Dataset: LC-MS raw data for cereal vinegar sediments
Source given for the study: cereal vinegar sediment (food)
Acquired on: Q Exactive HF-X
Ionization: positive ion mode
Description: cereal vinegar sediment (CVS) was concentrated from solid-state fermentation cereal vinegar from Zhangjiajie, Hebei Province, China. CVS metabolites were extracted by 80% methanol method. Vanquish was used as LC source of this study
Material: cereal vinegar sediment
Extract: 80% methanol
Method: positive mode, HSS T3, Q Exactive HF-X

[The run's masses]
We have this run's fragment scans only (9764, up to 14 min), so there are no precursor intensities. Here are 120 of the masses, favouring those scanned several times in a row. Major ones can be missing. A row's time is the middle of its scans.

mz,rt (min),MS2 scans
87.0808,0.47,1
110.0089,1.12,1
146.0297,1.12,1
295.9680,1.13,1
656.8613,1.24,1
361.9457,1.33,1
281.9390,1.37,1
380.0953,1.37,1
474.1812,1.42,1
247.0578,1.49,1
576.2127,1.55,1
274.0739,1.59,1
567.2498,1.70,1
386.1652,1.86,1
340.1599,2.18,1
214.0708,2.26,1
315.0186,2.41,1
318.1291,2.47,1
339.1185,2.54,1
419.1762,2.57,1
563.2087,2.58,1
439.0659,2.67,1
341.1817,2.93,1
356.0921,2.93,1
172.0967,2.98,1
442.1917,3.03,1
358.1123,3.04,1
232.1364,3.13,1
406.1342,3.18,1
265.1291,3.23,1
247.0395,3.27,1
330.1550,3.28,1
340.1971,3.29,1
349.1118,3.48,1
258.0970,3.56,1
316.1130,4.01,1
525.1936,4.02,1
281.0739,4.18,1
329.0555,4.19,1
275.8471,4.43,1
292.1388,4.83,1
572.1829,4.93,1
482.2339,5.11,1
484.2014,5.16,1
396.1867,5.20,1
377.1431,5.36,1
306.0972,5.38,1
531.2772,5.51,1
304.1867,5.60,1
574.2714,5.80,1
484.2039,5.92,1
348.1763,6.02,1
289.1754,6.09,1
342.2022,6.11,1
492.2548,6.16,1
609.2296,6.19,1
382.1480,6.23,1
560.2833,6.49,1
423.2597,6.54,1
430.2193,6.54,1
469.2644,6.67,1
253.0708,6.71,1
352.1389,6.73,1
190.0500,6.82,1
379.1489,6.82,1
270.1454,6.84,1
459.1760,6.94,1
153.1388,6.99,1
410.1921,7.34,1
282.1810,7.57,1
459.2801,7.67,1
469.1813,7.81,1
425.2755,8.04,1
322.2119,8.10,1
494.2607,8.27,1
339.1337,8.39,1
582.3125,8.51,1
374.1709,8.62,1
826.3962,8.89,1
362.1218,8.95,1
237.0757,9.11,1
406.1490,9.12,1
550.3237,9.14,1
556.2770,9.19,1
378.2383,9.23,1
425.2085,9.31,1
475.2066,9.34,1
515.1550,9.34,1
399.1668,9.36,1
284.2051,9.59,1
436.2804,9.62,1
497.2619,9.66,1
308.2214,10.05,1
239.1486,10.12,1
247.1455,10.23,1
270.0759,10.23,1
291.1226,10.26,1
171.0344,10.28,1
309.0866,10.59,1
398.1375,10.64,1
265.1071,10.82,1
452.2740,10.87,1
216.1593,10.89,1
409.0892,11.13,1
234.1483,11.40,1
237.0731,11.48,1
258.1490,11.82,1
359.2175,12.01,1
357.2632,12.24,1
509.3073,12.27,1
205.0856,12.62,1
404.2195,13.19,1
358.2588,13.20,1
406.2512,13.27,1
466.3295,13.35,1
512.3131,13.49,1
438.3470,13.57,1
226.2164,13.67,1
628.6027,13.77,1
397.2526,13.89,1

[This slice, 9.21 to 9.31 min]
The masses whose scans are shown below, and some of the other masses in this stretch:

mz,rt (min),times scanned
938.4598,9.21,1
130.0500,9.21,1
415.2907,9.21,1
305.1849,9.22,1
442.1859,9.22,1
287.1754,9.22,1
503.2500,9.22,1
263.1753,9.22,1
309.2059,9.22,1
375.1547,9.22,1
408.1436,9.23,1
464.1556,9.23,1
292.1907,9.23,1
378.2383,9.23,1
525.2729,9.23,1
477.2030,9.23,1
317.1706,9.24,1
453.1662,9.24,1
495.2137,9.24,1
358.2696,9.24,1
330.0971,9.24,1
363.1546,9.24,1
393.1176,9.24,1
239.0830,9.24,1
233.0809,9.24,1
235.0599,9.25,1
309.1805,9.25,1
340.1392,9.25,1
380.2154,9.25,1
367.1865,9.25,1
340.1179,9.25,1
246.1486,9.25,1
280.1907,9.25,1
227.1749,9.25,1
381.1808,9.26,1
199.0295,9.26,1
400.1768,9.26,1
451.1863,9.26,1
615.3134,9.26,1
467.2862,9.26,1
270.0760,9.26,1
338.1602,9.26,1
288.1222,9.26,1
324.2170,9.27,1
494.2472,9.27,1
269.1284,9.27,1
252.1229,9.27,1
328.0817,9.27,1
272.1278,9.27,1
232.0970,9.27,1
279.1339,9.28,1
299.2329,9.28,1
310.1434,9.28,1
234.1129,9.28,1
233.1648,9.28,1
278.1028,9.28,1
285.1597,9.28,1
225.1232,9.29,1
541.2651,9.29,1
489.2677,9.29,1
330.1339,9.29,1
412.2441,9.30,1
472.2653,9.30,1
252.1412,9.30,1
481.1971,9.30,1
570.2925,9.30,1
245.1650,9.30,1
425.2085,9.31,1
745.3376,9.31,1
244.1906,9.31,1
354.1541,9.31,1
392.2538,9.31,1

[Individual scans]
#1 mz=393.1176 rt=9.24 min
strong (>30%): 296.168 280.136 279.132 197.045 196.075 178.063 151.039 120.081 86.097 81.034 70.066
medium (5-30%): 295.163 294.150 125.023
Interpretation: Fragments with one fitting formula: 125.023 C6H5O3+, 120.081 C8H10N+, 86.097 C5H12N+, 81.034 C5H5O+, 70.066 C4H8N+.

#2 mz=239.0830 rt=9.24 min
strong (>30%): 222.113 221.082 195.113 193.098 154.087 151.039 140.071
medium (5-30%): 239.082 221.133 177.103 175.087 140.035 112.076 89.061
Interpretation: Unknown.

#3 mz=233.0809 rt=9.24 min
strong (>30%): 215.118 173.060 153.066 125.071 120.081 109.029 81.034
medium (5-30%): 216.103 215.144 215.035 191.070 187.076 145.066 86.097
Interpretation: Neutral losses: CH2O2 to 187.076, C2H4O2 to 173.060. Fragments with one fitting formula: 153.066 C7H9N2O2+, 125.071 C6H9N2O+, 109.029 C6H5O2+, 86.097 C5H12N+, 81.034 C5H5O+.

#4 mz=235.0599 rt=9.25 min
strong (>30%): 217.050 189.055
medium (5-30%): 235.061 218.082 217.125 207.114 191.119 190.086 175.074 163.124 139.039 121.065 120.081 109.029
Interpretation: C12H11O5+; most likely C12H10O5 as [M+H]+. No structure assigned.
Fragment ions: 109.029 = C6H5O2+; 121.065 = C8H9O+; 139.039 = C7H7O3+ (loss of C5H4O2); 189.055 = C11H9O3+ (loss of CH2O2); 217.050 = C12H9O4+ (loss of H2O); 235.061 = precursor

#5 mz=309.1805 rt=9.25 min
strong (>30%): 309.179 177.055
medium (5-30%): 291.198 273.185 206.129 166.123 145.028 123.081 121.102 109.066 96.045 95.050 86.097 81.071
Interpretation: Tentative formulas, best first: C16H25N2O4+, score 0.56. If right, neutral C16H24N2O4, [M+H]+. If C16H25N2O4+: fragment formulas: 177.055 C10H9O3+, 166.123 C10H16NO+, 145.028 C9H5O2+, 123.081 C8H11O+, 121.102 C9H13+, 109.066 C7H9O+, 96.045 C5H6NO+, 95.050 C6H7O+, 86.097 C5H12N+, 81.071 C6H9+.

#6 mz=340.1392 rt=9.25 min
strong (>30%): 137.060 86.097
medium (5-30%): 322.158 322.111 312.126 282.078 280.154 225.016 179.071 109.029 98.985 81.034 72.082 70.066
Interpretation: Ion formula probably C16H22NO7+. Another ion of the same compound would help confirm this.
Fragment ions: 70.066 = C4H8N+; 72.082 = C4H10N+; 81.034 = C5H5O+; 86.097 = C5H12N+; 109.029 = C6H5O2+; 137.060 = C8H9O2+; 179.071 = C10H11O3+

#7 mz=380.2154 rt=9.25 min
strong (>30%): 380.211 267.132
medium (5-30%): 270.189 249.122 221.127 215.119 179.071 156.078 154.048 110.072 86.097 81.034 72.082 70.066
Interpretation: Fragments with one fitting formula: 156.078 C6H10N3O2+, 110.072 C5H8N3+, 86.097 C5H12N+, 81.034 C5H5O+, 72.082 C4H10N+, 70.066 C4H8N+.

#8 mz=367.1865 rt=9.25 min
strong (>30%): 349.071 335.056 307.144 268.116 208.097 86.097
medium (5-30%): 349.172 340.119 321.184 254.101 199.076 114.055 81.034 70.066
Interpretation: Neutral losses: CH2O2 to 321.184. Fragments with one fitting formula: 114.055 C5H8NO2+, 86.097 C5H12N+, 81.034 C5H5O+, 70.066 C4H8N+.

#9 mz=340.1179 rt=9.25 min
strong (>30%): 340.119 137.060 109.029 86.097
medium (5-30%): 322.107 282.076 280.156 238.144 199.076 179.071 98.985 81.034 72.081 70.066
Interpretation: Ion formula probably C19H18NO5+.
Fragment ions: 70.066 = C4H8N+; 72.081 = C4H10N+; 81.034 = C5H5O+; 109.029 = C6H5O2+; 137.060 = C8H9O2+; 179.071 = C10H11O3+; 199.076 = C13H11O2+; 340.119 = precursor

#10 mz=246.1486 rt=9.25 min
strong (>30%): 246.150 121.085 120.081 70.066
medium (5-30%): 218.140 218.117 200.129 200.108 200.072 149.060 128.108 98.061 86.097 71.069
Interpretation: Composition C15H20NO2+; not identified further.
Fragment ions: 70.066 = C4H8N+; 86.097 = C5H12N+; 98.061 = C5H8NO+; 120.081 = C8H10N+; 128.108 = C7H14NO+; 149.060 = C9H9O2+ (loss of C6H11N); 200.108 = C13H14NO+ (loss of C2H6O); 246.150 = precursor

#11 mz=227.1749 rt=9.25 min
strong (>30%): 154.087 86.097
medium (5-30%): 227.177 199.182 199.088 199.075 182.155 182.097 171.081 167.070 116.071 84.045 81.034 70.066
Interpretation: Ion formula probably C12H23N2O2+.
Candidates for C12H22N2O2 [M+H]+, with the chance of each: Cyclo-(Leu-Ile), CCC(C)C1N=C(O)C(CC(C)C)N=C1O, p=0.14; not listed, p=0.86
Fragment ions: 70.066 = C4H8N+; 81.034 = C5H5O+; 84.045 = C4H6NO+; 86.097 = C5H12N+; 116.071 = C5H10NO2+; 154.087 = C8H12NO2+ (loss of C4H11N); 182.155 = C11H20NO+ (loss of CH3NO); 199.182 = C11H23N2O+ (loss of CO); 227.177 = precursor

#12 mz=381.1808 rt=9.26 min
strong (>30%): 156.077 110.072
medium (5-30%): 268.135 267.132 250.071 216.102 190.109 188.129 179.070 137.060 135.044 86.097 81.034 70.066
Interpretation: Fragments with one fitting formula: 156.077 C6H10N3O2+, 110.072 C5H8N3+, 86.097 C5H12N+, 81.034 C5H5O+, 70.066 C4H8N+.

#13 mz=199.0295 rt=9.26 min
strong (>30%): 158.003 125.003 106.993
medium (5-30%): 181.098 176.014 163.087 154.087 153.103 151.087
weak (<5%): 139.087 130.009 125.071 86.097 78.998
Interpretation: Unassigned.

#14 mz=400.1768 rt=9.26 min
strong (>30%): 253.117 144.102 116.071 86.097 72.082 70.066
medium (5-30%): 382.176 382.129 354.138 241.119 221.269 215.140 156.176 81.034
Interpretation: Neutral losses: C2H6O to 354.138. Fragments with one fitting formula: 156.176 C10H22N+, 144.102 C7H14NO2+, 116.071 C5H10NO2+, 86.097 C5H12N+, 81.034 C5H5O+, 72.082 C4H10N+, 70.066 C4H8N+.

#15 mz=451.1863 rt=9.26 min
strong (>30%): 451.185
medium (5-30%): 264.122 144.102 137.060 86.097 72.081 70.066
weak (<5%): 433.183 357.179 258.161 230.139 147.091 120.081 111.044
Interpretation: Fragments with one fitting formula: 144.102 C7H14NO2+, 120.081 C8H10N+, 86.097 C5H12N+, 72.081 C4H10N+, 70.066 C4H8N+.

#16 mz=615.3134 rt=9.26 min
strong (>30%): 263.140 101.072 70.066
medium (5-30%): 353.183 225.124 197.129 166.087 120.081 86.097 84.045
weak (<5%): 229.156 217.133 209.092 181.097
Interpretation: C30H43N6O8+; most likely C30H42N6O8 as [M+H]+. No structure assigned.
Fragment ions: 70.066 = C4H8N+; 84.045 = C4H6NO+; 86.097 = C5H12N+; 101.072 = C4H9N2O+; 120.081 = C8H10N+; 166.087 = C9H12NO2+; 197.129 = C10H17N2O2+; 209.092 = C10H13N2O3+; 225.124 = C11H17N2O3+; 263.140 = C14H19N2O3+; 353.183 = C16H25N4O5+

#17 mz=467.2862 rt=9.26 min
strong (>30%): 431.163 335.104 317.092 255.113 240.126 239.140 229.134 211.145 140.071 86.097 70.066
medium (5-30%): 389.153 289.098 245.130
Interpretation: Fragments with one fitting formula: 140.071 C7H10NO2+, 86.097 C5H12N+, 70.066 C4H8N+.

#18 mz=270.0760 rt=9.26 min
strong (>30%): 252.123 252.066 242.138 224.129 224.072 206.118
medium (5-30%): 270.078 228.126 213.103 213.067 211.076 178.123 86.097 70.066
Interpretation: Neutral losses: H2O to 252.066, CH2O2 to 224.072. Fragments with one fitting formula: 86.097 C5H12N+, 70.066 C4H8N+.

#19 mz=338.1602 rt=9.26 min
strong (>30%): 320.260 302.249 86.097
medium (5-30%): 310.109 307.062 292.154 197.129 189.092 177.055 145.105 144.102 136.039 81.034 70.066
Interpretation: Fragments with one fitting formula: 144.102 C7H14NO2+, 86.097 C5H12N+, 81.034 C5H5O+, 70.066 C4H8N+.

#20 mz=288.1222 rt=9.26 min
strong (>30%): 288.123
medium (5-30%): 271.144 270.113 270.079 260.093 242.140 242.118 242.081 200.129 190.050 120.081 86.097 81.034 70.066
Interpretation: Composition C16H18NO4+; not identified further.
Fragment ions: 70.066 = C4H8N+; 81.034 = C5H5O+; 86.097 = C5H12N+; 120.081 = C8H10N+; 190.050 = C10H8NO3+ (loss of C6H10O); 242.081 = C14H12NO3+ (loss of C2H6O); 242.118 = C15H16NO2+ (loss of CH2O2); 260.093 = C14H14NO4+ (loss of C2H4); 270.113 = C16H16NO3+ (loss of H2O); 288.123 = precursor

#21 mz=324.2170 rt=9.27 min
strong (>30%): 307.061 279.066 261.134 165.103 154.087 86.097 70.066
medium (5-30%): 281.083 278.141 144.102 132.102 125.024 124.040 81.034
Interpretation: Composition C18H30NO4+; not identified further.
Fragment ions: 70.066 = C4H8N+; 81.034 = C5H5O+; 86.097 = C5H12N+; 124.040 = C6H6NO2+; 125.024 = C6H5O3+; 132.102 = C6H14NO2+; 144.102 = C7H14NO2+; 154.087 = C8H12NO2+

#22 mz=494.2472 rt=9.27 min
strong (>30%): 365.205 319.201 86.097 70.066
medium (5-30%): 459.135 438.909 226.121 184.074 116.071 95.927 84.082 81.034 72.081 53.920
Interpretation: Fragments with one fitting formula: 116.071 C5H10NO2+, 86.097 C5H12N+, 84.082 C5H10N+, 81.034 C5H5O+, 72.081 C4H10N+, 70.066 C4H8N+.

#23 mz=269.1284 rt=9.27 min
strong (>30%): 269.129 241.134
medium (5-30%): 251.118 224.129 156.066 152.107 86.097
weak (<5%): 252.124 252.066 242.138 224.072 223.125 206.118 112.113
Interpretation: C16H17N2O2+; most likely C16H16N2O2 as [M+H]+. No structure assigned.
Candidates for C16H16N2O2 [M+H]+, with the chance of each: 1-butyl-9H-pyrido[3,4-b]indole-3-carboxylic acid, CCCCc1nc(C(=O)O)cc2c1[nH]c1ccccc12, p=0.10; not listed, p=0.90
Fragment ions: 223.125 = C15H15N2+ (loss of CH2O2); 241.134 = C15H17N2O+ (loss of CO); 251.118 = C16H15N2O+ (loss of H2O); 269.129 = precursor

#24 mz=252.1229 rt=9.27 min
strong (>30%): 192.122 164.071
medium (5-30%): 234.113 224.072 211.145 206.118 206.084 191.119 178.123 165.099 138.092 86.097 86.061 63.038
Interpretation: C13H18NO4+; most likely C13H17NO4 as [M+H]+. No structure assigned.

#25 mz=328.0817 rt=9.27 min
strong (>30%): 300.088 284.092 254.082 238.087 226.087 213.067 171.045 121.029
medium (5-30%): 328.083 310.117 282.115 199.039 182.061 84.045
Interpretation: Composition C17H14NO6+; not identified further.
Fragment ions: 84.045 = C4H6NO+; 121.029 = C7H5O2+; 171.045 = C11H7O2+; 182.061 = C12H8NO+; 199.039 = C12H7O3+; 226.087 = C14H12NO2+; 238.087 = C15H12NO2+ (loss of C2H2O4); 254.082 = C15H12NO3+ (loss of C2H2O3); 284.092 = C16H14NO4+ (loss of CO2); 300.088 = C16H14NO5+ (loss of CO); 328.083 = precursor

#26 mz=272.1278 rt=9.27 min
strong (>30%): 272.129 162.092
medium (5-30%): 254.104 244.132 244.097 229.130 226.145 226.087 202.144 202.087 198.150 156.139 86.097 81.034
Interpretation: Ion formula probably C16H18NO3+.

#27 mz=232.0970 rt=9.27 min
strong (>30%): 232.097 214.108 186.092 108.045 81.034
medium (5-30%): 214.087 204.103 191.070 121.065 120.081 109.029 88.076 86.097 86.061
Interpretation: Composition C13H14NO3+; not identified further.
Fragment ions: 81.034 = C5H5O+; 86.061 = C4H8NO+; 108.045 = C6H6NO+; 109.029 = C6H5O2+; 120.081 = C8H10N+; 121.065 = C8H9O+; 186.092 = C12H12NO+ (loss of CH2O2); 204.103 = C12H14NO2+ (loss of CO); 214.087 = C13H12NO2+ (loss of H2O); 232.097 = precursor

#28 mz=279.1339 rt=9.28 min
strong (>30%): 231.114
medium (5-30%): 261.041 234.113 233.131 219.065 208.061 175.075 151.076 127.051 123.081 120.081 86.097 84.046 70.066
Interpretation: C14H19N2O4+; most likely C14H18N2O4 as [M+H]+. No structure assigned.
Fragment ions: 70.066 = C4H8N+; 84.046 = C4H6NO+; 86.097 = C5H12N+; 120.081 = C8H10N+; 123.081 = C8H11O+; 127.051 = C5H7N2O2+; 151.076 = C9H11O2+; 175.075 = C11H11O2+; 208.061 = C10H10NO4+ (loss of C4H9N); 219.065 = C12H11O4+ (loss of C2H8N2); 231.114 = C13H15N2O2+ (loss of CH4O2); 234.113 = C13H16NO3+ (loss of CH3NO)

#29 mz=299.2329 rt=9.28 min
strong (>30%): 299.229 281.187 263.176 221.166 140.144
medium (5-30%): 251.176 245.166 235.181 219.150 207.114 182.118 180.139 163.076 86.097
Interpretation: Fragments with one fitting formula: 140.144 C9H18N+, 86.097 C5H12N+.

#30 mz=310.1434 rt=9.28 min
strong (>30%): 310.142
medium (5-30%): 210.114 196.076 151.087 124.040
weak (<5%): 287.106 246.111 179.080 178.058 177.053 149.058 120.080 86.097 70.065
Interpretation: Tentative formulas, best first: C19H20NO3+, score 0.71. If C19H20NO3+: fragment formulas: 210.114 C11H16NO3+, 196.076 C13H10NO+, 124.040 C6H6NO2+, 86.097 C5H12N+, 70.065 C4H8N+.

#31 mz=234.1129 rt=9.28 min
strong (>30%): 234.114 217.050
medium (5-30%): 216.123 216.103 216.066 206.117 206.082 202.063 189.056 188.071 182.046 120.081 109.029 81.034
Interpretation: Ion formula probably C13H16NO3+.
Fragment ions: 81.034 = C5H5O+; 109.029 = C6H5O2+; 120.081 = C8H10N+; 188.071 = C11H10NO2+ (loss of C2H6O); 189.056 = C11H9O3+ (loss of C2H7N); 202.063 = C12H10O3+•; 206.082 = C11H12NO3+ (loss of C2H4); 216.103 = C13H14NO2+ (loss of H2O); 234.114 = precursor

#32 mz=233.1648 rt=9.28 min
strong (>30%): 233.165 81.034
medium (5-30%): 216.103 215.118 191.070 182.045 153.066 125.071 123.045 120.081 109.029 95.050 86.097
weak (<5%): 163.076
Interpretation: Fragments with one fitting formula: 125.071 C6H9N2O+, 120.081 C8H10N+, 95.050 C6H7O+, 86.097 C5H12N+, 81.034 C5H5O+. Tentative formulas, best first: C14H21N2O+, score 0.40.

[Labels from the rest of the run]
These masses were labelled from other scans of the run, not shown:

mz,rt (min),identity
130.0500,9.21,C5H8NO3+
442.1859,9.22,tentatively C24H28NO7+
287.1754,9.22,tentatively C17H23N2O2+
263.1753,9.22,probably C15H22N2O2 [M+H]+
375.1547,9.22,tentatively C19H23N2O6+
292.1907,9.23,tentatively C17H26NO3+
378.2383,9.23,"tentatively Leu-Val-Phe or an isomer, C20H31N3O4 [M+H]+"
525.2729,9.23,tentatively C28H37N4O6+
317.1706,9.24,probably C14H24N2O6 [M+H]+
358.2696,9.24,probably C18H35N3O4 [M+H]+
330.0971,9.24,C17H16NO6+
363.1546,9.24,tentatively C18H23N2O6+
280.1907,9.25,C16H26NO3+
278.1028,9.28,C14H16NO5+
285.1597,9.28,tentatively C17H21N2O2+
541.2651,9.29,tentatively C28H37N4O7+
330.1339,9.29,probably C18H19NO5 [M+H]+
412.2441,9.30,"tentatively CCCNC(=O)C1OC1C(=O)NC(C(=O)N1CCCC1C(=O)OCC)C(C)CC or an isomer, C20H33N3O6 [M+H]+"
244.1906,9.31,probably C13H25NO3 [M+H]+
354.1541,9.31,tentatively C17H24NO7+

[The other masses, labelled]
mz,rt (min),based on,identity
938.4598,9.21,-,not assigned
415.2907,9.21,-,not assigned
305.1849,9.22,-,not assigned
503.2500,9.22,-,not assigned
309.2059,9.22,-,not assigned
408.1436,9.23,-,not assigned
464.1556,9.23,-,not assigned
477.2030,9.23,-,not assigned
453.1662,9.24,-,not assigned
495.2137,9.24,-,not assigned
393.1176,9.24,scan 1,not assigned
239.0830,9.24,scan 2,not assigned
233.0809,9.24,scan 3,not assigned
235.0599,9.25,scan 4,probably C12H10O5 [M+H]+
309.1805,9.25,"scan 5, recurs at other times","not assigned (perhaps background, or a peak's tail)"
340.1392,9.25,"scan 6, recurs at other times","tentatively C16H22NO7+ (perhaps background, or a peak's tail)"
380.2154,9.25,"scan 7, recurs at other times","not assigned (perhaps background, or a peak's tail)"
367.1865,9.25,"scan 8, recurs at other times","not assigned (perhaps background, or a peak's tail)"
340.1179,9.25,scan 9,tentatively C19H18NO5+
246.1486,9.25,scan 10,C15H20NO2+
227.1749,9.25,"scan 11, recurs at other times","tentatively C12H23N2O2+ (perhaps background, or a peak's tail)"
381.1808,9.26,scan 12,not assigned
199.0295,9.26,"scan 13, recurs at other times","not assigned (perhaps background, or a peak's tail)"
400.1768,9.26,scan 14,not assigned
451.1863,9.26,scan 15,not assigned
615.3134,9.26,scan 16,probably C30H42N6O8 [M+H]+
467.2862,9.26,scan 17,not assigned
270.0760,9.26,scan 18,not assigned
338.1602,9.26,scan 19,not assigned
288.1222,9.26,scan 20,C16H18NO4+
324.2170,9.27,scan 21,C18H30NO4+
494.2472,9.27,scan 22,not assigned
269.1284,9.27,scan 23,probably C16H16N2O2 [M+H]+
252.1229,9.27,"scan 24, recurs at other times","probably C13H17NO4 [M+H]+ (perhaps background, or a peak's tail)"
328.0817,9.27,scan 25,C17H14NO6+
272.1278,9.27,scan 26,tentatively C16H18NO3+
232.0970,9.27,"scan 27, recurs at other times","C13H14NO3+ (perhaps background, or a peak's tail)"
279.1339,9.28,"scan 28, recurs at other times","probably C14H18N2O4 [M+H]+ (perhaps background, or a peak's tail)"
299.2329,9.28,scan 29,not assigned
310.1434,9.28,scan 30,not assigned
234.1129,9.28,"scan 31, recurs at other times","tentatively C13H16NO3+ (perhaps background, or a peak's tail)"
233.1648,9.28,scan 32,not assigned
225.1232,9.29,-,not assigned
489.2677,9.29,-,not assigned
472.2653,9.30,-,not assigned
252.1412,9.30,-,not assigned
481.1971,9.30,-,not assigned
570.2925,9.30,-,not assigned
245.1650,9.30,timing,probably [M+H-H2O]+ of the molecule that gives 263.1753 (C15H22N2O2)
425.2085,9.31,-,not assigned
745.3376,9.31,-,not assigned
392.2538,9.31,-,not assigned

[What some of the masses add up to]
- At 9.22 min, 2 masses probably come from one molecule, C15H22N2O2: 263.1753 [M+H]+ and 245.1650 [M+H-H2O]+.